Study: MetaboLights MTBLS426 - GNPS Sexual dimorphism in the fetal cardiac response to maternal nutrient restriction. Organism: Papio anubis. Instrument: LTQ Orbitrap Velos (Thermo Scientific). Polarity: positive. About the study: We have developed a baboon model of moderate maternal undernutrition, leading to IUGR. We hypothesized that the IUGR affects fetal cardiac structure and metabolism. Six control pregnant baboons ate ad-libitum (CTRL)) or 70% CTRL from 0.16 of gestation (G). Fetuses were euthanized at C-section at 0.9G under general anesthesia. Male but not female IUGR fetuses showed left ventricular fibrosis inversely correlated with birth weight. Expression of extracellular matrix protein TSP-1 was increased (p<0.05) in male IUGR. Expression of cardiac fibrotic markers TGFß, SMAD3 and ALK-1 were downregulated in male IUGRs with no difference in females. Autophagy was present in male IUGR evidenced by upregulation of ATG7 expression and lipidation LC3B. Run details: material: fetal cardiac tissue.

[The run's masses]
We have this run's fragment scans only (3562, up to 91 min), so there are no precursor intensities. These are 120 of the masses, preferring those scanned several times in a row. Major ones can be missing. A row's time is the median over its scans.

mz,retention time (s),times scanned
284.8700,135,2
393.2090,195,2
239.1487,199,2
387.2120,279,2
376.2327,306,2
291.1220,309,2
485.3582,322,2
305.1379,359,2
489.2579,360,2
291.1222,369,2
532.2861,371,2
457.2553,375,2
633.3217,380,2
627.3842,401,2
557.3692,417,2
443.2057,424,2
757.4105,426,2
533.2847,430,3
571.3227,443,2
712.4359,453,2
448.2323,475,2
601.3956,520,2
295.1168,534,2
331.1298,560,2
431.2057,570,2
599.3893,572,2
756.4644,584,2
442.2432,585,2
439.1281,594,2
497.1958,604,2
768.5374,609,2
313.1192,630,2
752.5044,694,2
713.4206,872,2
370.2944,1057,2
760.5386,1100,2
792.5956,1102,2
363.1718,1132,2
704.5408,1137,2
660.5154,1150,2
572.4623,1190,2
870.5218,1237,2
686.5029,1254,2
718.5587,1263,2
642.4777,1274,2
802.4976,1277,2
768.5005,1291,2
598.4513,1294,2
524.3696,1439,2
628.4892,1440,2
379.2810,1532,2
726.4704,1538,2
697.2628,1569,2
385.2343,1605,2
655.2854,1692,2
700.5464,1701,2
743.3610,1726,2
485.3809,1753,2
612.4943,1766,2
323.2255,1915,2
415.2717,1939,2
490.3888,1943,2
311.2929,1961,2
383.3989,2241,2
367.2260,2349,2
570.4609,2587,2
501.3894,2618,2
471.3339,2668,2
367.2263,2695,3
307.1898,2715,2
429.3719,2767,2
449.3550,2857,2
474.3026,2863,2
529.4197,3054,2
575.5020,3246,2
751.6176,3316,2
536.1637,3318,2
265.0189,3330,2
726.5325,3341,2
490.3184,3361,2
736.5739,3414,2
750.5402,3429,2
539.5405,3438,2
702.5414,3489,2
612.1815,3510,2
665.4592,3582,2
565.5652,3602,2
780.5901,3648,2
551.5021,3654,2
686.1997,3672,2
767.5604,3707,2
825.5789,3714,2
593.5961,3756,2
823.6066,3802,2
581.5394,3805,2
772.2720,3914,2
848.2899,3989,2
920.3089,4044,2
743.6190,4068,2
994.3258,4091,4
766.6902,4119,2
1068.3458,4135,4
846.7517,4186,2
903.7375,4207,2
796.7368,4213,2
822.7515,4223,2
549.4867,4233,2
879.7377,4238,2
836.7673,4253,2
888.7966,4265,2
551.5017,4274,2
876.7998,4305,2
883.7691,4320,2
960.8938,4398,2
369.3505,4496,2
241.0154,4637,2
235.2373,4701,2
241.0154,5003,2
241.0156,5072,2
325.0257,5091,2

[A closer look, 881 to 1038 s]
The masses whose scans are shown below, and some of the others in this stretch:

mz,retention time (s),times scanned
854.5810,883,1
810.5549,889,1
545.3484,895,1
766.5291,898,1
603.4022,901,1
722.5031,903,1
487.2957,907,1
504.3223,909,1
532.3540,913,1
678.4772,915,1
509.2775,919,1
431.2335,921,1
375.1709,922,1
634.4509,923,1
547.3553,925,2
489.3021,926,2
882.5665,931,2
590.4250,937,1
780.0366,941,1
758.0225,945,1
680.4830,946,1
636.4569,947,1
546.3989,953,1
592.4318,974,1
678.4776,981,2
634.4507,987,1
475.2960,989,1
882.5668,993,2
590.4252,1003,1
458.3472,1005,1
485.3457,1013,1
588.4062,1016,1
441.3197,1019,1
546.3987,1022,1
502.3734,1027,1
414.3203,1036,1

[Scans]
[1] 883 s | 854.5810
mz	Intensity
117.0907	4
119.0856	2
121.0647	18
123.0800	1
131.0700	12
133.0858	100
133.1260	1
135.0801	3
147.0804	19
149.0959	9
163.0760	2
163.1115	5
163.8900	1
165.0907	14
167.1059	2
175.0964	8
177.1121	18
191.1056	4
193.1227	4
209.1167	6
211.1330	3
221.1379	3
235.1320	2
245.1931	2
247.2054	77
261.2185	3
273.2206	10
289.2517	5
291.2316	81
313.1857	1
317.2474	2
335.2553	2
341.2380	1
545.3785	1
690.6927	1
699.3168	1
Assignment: Tentatively CCCCCCCCCc1ccc(OCCOCCOCCOCCOCCOCCOCCOCCOCCOCCOCCOCCOCCOCCO)cc1 or a related isomer (C43H80O15, [M+NH4]+). (p = 0.52). Class: Phenol ethers.
Candidates for C43H80O15 [M+NH4]+, with the chance of each: 23% CCCCCCCCCc1ccc(OCCOCCOCCOCCOCCOCCOCCOCCOCCOCCOCCOCCOCCOCCO)cc1 | 4% CCC(C)CCC(CC)c1ccc(OCCOCCOCCOCCOCCOCCOCCOCCOCCOCCOCCOCCOCCOCCO)cc1 | 3% CCCCCCC(C)(C)c1ccc(OCCOCCOCCOCCOCCOCCOCCOCCOCCOCCOCCOCCOCCOCCO)cc1 | 70% other

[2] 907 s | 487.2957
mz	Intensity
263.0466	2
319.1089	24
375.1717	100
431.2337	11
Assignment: Fragments: 431.2337 C25H36O4P+, 375.1717 C21H28O4P+, 319.1089 C17H20O4P+. C29H44O4P+; most likely C29H43O4P as [M+H]+. No structure assigned. (p = 0.94).
Candidates for C29H43O4P [M+H]+, with the chance of each: 33% CC(C)(C)c1cc2c(c(C(C)(C)C)c1)OP(=O)(O)Oc1c(cc(C(C)(C)C)cc1C(C)(C)C)C2 | 4% CC(C)(C)c1ccc2c(C(C)(C)C)c1Cc1c(C(C)(C)C)ccc(c1C(C)(C)C)OP(=O)(O)O2 | 4% COP1(=O)Oc2c(cc(C(C)(C)C)cc2C(C)(C)C)-c2cc(C(C)(C)C)cc(C(C)(C)C)c2O1 | 4% CC(C)(C)c1cc2c(c(C(C)(C)C)c1)Cc1c(cc(C(C)(C)C)cc1C(C)(C)C)OP(=O)(O)O2 | 55% other

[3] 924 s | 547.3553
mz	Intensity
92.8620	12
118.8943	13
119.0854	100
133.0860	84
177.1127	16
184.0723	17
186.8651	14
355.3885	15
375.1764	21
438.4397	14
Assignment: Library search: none. No confident formula. Low-mass fragments fit 133.0860 C6H13O3+, 119.0854 C9H11+.

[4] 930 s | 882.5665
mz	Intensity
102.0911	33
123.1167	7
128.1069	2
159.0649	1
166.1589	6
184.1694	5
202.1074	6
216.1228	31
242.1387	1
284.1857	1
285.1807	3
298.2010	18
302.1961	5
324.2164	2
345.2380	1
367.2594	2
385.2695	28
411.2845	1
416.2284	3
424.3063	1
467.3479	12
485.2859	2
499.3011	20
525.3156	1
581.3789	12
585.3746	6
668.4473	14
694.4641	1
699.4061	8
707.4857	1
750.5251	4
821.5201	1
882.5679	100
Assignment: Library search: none. No confident formula. Losses from the precursor: C5H8O4 to 750.5251. Low-mass fragments fit 166.1589 C11H20N+, 128.1069 C7H14NO+, 123.1167 C9H15+.

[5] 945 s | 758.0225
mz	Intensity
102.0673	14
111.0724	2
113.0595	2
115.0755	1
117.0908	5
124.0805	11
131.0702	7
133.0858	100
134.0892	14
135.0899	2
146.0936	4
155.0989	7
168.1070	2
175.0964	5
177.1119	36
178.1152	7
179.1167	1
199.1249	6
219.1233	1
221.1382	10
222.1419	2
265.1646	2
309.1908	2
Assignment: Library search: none. No confident formula. Low-mass fragments fit 133.0858 C6H13O3+, 131.0702 C6H11O3+.

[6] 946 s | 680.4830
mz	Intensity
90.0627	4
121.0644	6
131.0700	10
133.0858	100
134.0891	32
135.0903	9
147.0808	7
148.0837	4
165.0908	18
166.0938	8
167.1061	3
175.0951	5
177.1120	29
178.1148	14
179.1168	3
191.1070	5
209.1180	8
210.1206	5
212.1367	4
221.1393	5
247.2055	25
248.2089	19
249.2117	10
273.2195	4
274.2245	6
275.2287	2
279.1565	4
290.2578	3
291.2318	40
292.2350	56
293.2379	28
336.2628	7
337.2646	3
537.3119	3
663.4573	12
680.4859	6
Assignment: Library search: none. No confident formula. Losses from the precursor: NH3 to 663.4573. Low-mass fragments fit 133.0858 C6H13O3+.

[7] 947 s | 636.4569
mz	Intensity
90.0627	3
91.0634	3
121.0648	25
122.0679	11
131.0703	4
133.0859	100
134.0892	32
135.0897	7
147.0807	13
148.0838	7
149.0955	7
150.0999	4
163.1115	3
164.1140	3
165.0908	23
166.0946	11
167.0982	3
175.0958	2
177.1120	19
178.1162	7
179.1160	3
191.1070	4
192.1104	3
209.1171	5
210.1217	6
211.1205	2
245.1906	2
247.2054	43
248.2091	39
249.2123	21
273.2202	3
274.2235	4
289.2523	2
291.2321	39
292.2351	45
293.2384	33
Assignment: [M+NH4]+ of C33H60O10; probably Nonoxynol-9, CCCCCCCCCc1ccc(OCCOCCOCCOCCOCCOCCOCCOCCOCCO)cc1 or a near isomer. The selected precursor is its M+2 isotope peak. (p = 0.73)

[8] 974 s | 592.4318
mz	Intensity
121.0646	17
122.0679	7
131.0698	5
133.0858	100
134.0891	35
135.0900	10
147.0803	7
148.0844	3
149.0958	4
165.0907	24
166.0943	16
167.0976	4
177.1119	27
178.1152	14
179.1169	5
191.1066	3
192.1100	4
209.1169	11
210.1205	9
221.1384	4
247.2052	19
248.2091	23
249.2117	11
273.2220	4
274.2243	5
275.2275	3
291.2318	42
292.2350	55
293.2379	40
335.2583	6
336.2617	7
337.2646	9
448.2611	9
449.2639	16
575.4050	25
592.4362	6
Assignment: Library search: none. No confident formula. Losses from the precursor: NH3 to 575.4050. Low-mass fragments fit 133.0858 C6H13O3+, 121.0646 C8H9O+.

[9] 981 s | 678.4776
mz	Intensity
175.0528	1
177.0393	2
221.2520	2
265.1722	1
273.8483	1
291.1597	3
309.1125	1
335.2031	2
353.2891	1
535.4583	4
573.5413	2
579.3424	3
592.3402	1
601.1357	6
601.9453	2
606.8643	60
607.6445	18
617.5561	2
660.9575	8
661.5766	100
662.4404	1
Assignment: The ion is C35H68NO11+. This scan alone may not settle the call. Some main peaks are unassigned, so the spectrum may be mixed.

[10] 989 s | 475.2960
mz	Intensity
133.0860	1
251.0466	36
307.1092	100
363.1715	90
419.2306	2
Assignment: Assigned product ions: 363.1715 C20H28O4P+, 307.1092 C16H20O4P+, 251.0466 C12H12O4P+. C28H44O4P+; most likely C28H43O4P as [M+H]+. No structure assigned. (p = 0.99).
Candidates for C28H43O4P [M+H]+, with the chance of each: 36% bis(2,4-ditert-butylphenyl) hydrogen phosphate, CC(C)(C)c1ccc(OP(=O)(O)Oc2ccc(C(C)(C)C)cc2C(C)(C)C)c(C(C)(C)C)c1 | 64% other

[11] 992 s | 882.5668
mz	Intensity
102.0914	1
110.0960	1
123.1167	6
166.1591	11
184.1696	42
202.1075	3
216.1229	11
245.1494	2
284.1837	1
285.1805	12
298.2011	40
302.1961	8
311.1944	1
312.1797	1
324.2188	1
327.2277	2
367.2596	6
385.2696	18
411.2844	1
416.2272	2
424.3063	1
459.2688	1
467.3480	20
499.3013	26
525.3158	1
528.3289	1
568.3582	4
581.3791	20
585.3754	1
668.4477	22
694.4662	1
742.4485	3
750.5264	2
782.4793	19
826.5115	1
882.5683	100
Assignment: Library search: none. No confident formula. Low-mass fragments fit 166.1591 C11H20N+, 123.1167 C9H15+.

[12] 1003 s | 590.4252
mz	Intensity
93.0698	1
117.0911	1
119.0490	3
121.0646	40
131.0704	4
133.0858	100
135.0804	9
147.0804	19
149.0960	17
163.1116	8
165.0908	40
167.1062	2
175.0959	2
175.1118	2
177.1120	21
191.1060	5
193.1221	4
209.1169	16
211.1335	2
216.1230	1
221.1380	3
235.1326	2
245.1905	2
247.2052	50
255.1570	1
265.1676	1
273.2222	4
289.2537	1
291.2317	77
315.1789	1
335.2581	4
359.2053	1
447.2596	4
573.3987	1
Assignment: Assigned ions: 291.2317 C19H31O2+, 247.2052 C17H27O+, 165.0908 C10H13O2+, 149.0960 C10H13O+, 147.0804 C10H11O+, 121.0646 C8H9O+. Tentatively CCCCCCCCCc1ccc(OCCOCCOCCOCCOCCOCCOCCOCCO)cc1 or a related isomer (C31H56O9, [M+NH4]+). (p = 0.52).
Candidates for C31H56O9 [M+NH4]+, with the chance of each: 17% CCCCCCCCCc1ccc(OCCOCCOCCOCCOCCOCCOCCOCCO)cc1 | 6% CCCCCCC(C)(C)c1ccc(OCCOCCOCCOCCOCCOCCOCCOCCO)cc1 | 4% CCC(C)CCC(CC)c1ccc(OCCOCCOCCOCCOCCOCCOCCOCCO)cc1 | 4% CCCCC(CCCC)c1ccc(OCCOCCOCCOCCOCCOCCOCCOCCO)cc1 | 3% CCCCCC(C)(CC)c1ccc(OCCOCCOCCOCCOCCOCCOCCOCCO)cc1 | 66% other

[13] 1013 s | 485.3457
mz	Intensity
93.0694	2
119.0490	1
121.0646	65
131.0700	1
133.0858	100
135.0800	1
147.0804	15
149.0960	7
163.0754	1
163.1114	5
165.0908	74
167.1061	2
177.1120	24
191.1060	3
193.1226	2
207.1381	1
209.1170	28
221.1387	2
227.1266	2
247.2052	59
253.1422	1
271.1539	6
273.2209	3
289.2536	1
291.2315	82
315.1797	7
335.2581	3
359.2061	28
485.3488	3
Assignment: Fragment formulas: 359.2061 C18H31O7+, 291.2315 C19H31O2+, 247.2052 C17H27O+, 209.1170 C12H17O3+, 165.0908 C10H13O2+, 121.0646 C8H9O+. C27H49O7+; most likely C27H48O7 as [M+H]+. No structure assigned. (p = 0.98).
Candidates for C27H48O7 [M+H]+, with the chance of each: 44% CCCCCCCCCc1ccc(OCCOCCOCCOCCOCCOCCO)cc1 | 11% CCCCCCC(C)(C)c1ccc(OCCOCCOCCOCCOCCOCCO)cc1 | 9% CCCCCCCCCc1ccccc1OCCOCCOCCOCCOCCOCCO | 5% CCC(C)CCC(CC)c1ccc(OCCOCCOCCOCCOCCOCCO)cc1 | 31% other

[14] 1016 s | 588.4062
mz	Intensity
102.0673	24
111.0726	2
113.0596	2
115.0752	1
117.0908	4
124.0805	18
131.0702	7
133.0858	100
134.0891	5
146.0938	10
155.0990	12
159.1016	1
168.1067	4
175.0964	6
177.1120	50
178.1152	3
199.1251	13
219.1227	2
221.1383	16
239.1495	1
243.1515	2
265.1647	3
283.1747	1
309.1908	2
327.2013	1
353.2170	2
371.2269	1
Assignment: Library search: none. No confident formula. Low-mass fragments fit 133.0858 C6H13O3+, 131.0702 C6H11O3+.

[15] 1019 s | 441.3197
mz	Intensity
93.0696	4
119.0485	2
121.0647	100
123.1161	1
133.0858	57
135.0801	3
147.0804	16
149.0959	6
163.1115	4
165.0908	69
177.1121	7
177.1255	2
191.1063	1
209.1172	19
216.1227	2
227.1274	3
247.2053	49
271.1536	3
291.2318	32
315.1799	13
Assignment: Tentatively CCCCCCCCCc1ccc(OCCOCCOCCOCCOCCO)cc1 or a related isomer (C25H44O6, [M+H]+). (p = 0.52). Class: Phenol ethers.
Candidates for C25H44O6 [M+H]+, with the chance of each: 21% CCCCCCCCCc1ccc(OCCOCCOCCOCCOCCO)cc1 | 9% CCCCCCC(C)(C)c1ccc(OCCOCCOCCOCCOCCO)cc1 | 4% CCC(C)CCC(CC)c1ccc(OCCOCCOCCOCCOCCO)cc1 | 66% other

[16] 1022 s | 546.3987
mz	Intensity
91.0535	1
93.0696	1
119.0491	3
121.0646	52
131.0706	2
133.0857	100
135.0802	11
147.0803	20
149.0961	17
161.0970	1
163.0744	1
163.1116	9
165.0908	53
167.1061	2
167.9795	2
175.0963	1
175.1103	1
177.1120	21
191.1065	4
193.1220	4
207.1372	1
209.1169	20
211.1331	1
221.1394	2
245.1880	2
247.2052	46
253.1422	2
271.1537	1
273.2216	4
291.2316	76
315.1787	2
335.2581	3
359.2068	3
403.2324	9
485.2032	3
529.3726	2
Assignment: Assigned ions: 291.2316 C19H31O2+, 165.0908 C10H13O2+, 121.0646 C8H9O+. Tentatively CCCCCCCCCc1ccc(OCCOCCOCCOCCOCCOCCOCCO)cc1 or a related isomer (C29H52O8, [M+NH4]+). (p = 0.51).
Candidates for C29H52O8 [M+NH4]+, with the chance of each: 11% CCCCCCCCCc1ccc(OCCOCCOCCOCCOCCOCCOCCO)cc1 | 11% CCCCCCC(C)(C)c1ccc(OCCOCCOCCOCCOCCOCCOCCO)cc1 | 78% other

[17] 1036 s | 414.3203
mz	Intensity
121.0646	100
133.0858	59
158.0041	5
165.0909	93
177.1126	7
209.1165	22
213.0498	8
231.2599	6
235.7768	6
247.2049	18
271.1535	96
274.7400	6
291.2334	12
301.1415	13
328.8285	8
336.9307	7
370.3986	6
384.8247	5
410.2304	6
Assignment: Fragments: 271.1535 C14H23O5+, 209.1165 C12H17O3+, 165.0909 C10H13O2+, 121.0646 C8H9O+. C23H44NO5+; most likely C23H40O5 as [M+NH4]+. No structure assigned. (p = 0.98).
Candidates for C23H40O5 [M+NH4]+, with the chance of each: 19% CCCCCCC(C)(C)c1ccc(OCCOCCOCCOCCO)cc1 | 81% other

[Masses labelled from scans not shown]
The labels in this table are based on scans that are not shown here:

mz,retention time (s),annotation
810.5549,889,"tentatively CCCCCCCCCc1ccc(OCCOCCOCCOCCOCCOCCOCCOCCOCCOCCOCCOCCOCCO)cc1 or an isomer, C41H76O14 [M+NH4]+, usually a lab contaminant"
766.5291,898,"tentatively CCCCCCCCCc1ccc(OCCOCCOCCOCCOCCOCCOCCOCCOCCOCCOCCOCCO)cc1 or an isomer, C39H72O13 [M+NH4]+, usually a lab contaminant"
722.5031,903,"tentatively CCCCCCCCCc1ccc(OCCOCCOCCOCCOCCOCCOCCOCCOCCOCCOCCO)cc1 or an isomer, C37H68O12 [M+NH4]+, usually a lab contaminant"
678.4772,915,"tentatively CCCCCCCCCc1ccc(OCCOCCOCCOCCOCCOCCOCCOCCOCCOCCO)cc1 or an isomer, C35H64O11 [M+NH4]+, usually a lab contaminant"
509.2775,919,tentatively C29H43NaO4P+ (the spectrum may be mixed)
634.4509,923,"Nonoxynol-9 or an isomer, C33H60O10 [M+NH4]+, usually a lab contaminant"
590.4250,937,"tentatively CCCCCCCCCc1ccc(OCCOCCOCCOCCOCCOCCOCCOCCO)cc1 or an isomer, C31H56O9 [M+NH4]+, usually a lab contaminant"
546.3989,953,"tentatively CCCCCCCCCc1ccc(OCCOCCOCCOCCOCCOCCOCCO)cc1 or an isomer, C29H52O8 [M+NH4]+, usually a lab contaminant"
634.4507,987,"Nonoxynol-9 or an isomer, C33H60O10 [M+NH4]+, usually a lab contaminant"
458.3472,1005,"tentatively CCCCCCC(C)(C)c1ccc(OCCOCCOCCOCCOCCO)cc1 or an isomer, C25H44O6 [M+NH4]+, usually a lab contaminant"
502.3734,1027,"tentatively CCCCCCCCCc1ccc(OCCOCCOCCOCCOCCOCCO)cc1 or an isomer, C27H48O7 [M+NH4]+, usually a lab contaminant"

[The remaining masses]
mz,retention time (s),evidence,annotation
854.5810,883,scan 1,"tentatively CCCCCCCCCc1ccc(OCCOCCOCCOCCOCCOCCOCCOCCOCCOCCOCCOCCOCCOCCO)cc1 or an isomer, C43H80O15 [M+NH4]+, usually a lab contaminant"
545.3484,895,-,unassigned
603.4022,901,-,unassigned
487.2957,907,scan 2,probably C29H43O4P [M+H]+
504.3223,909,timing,probably [M+NH4]+ of the molecule that gives 487.2957 (C29H43O4P)
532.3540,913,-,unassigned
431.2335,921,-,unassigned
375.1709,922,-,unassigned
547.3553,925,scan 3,unassigned
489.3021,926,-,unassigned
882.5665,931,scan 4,unassigned
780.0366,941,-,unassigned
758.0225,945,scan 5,unassigned
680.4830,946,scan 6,unassigned
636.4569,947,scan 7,perhaps an isotope peak of C33H64NO10+
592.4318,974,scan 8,unassigned
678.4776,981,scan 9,"probably C35H68NO11+ (the spectrum may be mixed), in a PEG-type series, so probably a contaminant"
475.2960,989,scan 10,probably C28H43O4P [M+H]+
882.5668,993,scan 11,unassigned
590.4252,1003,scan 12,"tentatively CCCCCCCCCc1ccc(OCCOCCOCCOCCOCCOCCOCCOCCO)cc1 or an isomer, C31H56O9 [M+NH4]+, usually a lab contaminant"
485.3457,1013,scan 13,probably C27H48O7 [M+H]+
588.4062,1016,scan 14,unassigned
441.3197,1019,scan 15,"tentatively CCCCCCCCCc1ccc(OCCOCCOCCOCCOCCO)cc1 or an isomer, C25H44O6 [M+H]+, usually a lab contaminant"
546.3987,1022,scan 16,"tentatively CCCCCCCCCc1ccc(OCCOCCOCCOCCOCCOCCOCCO)cc1 or an isomer, C29H52O8 [M+NH4]+, usually a lab contaminant"
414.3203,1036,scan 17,"probably C23H40O5 [M+NH4]+, in a PEG-type series, so probably a contaminant"

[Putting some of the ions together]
- At 907 s, 2 masses probably come from one molecule, C29H43O4P: 487.2957 [M+H]+ and 504.3223 [M+NH4]+.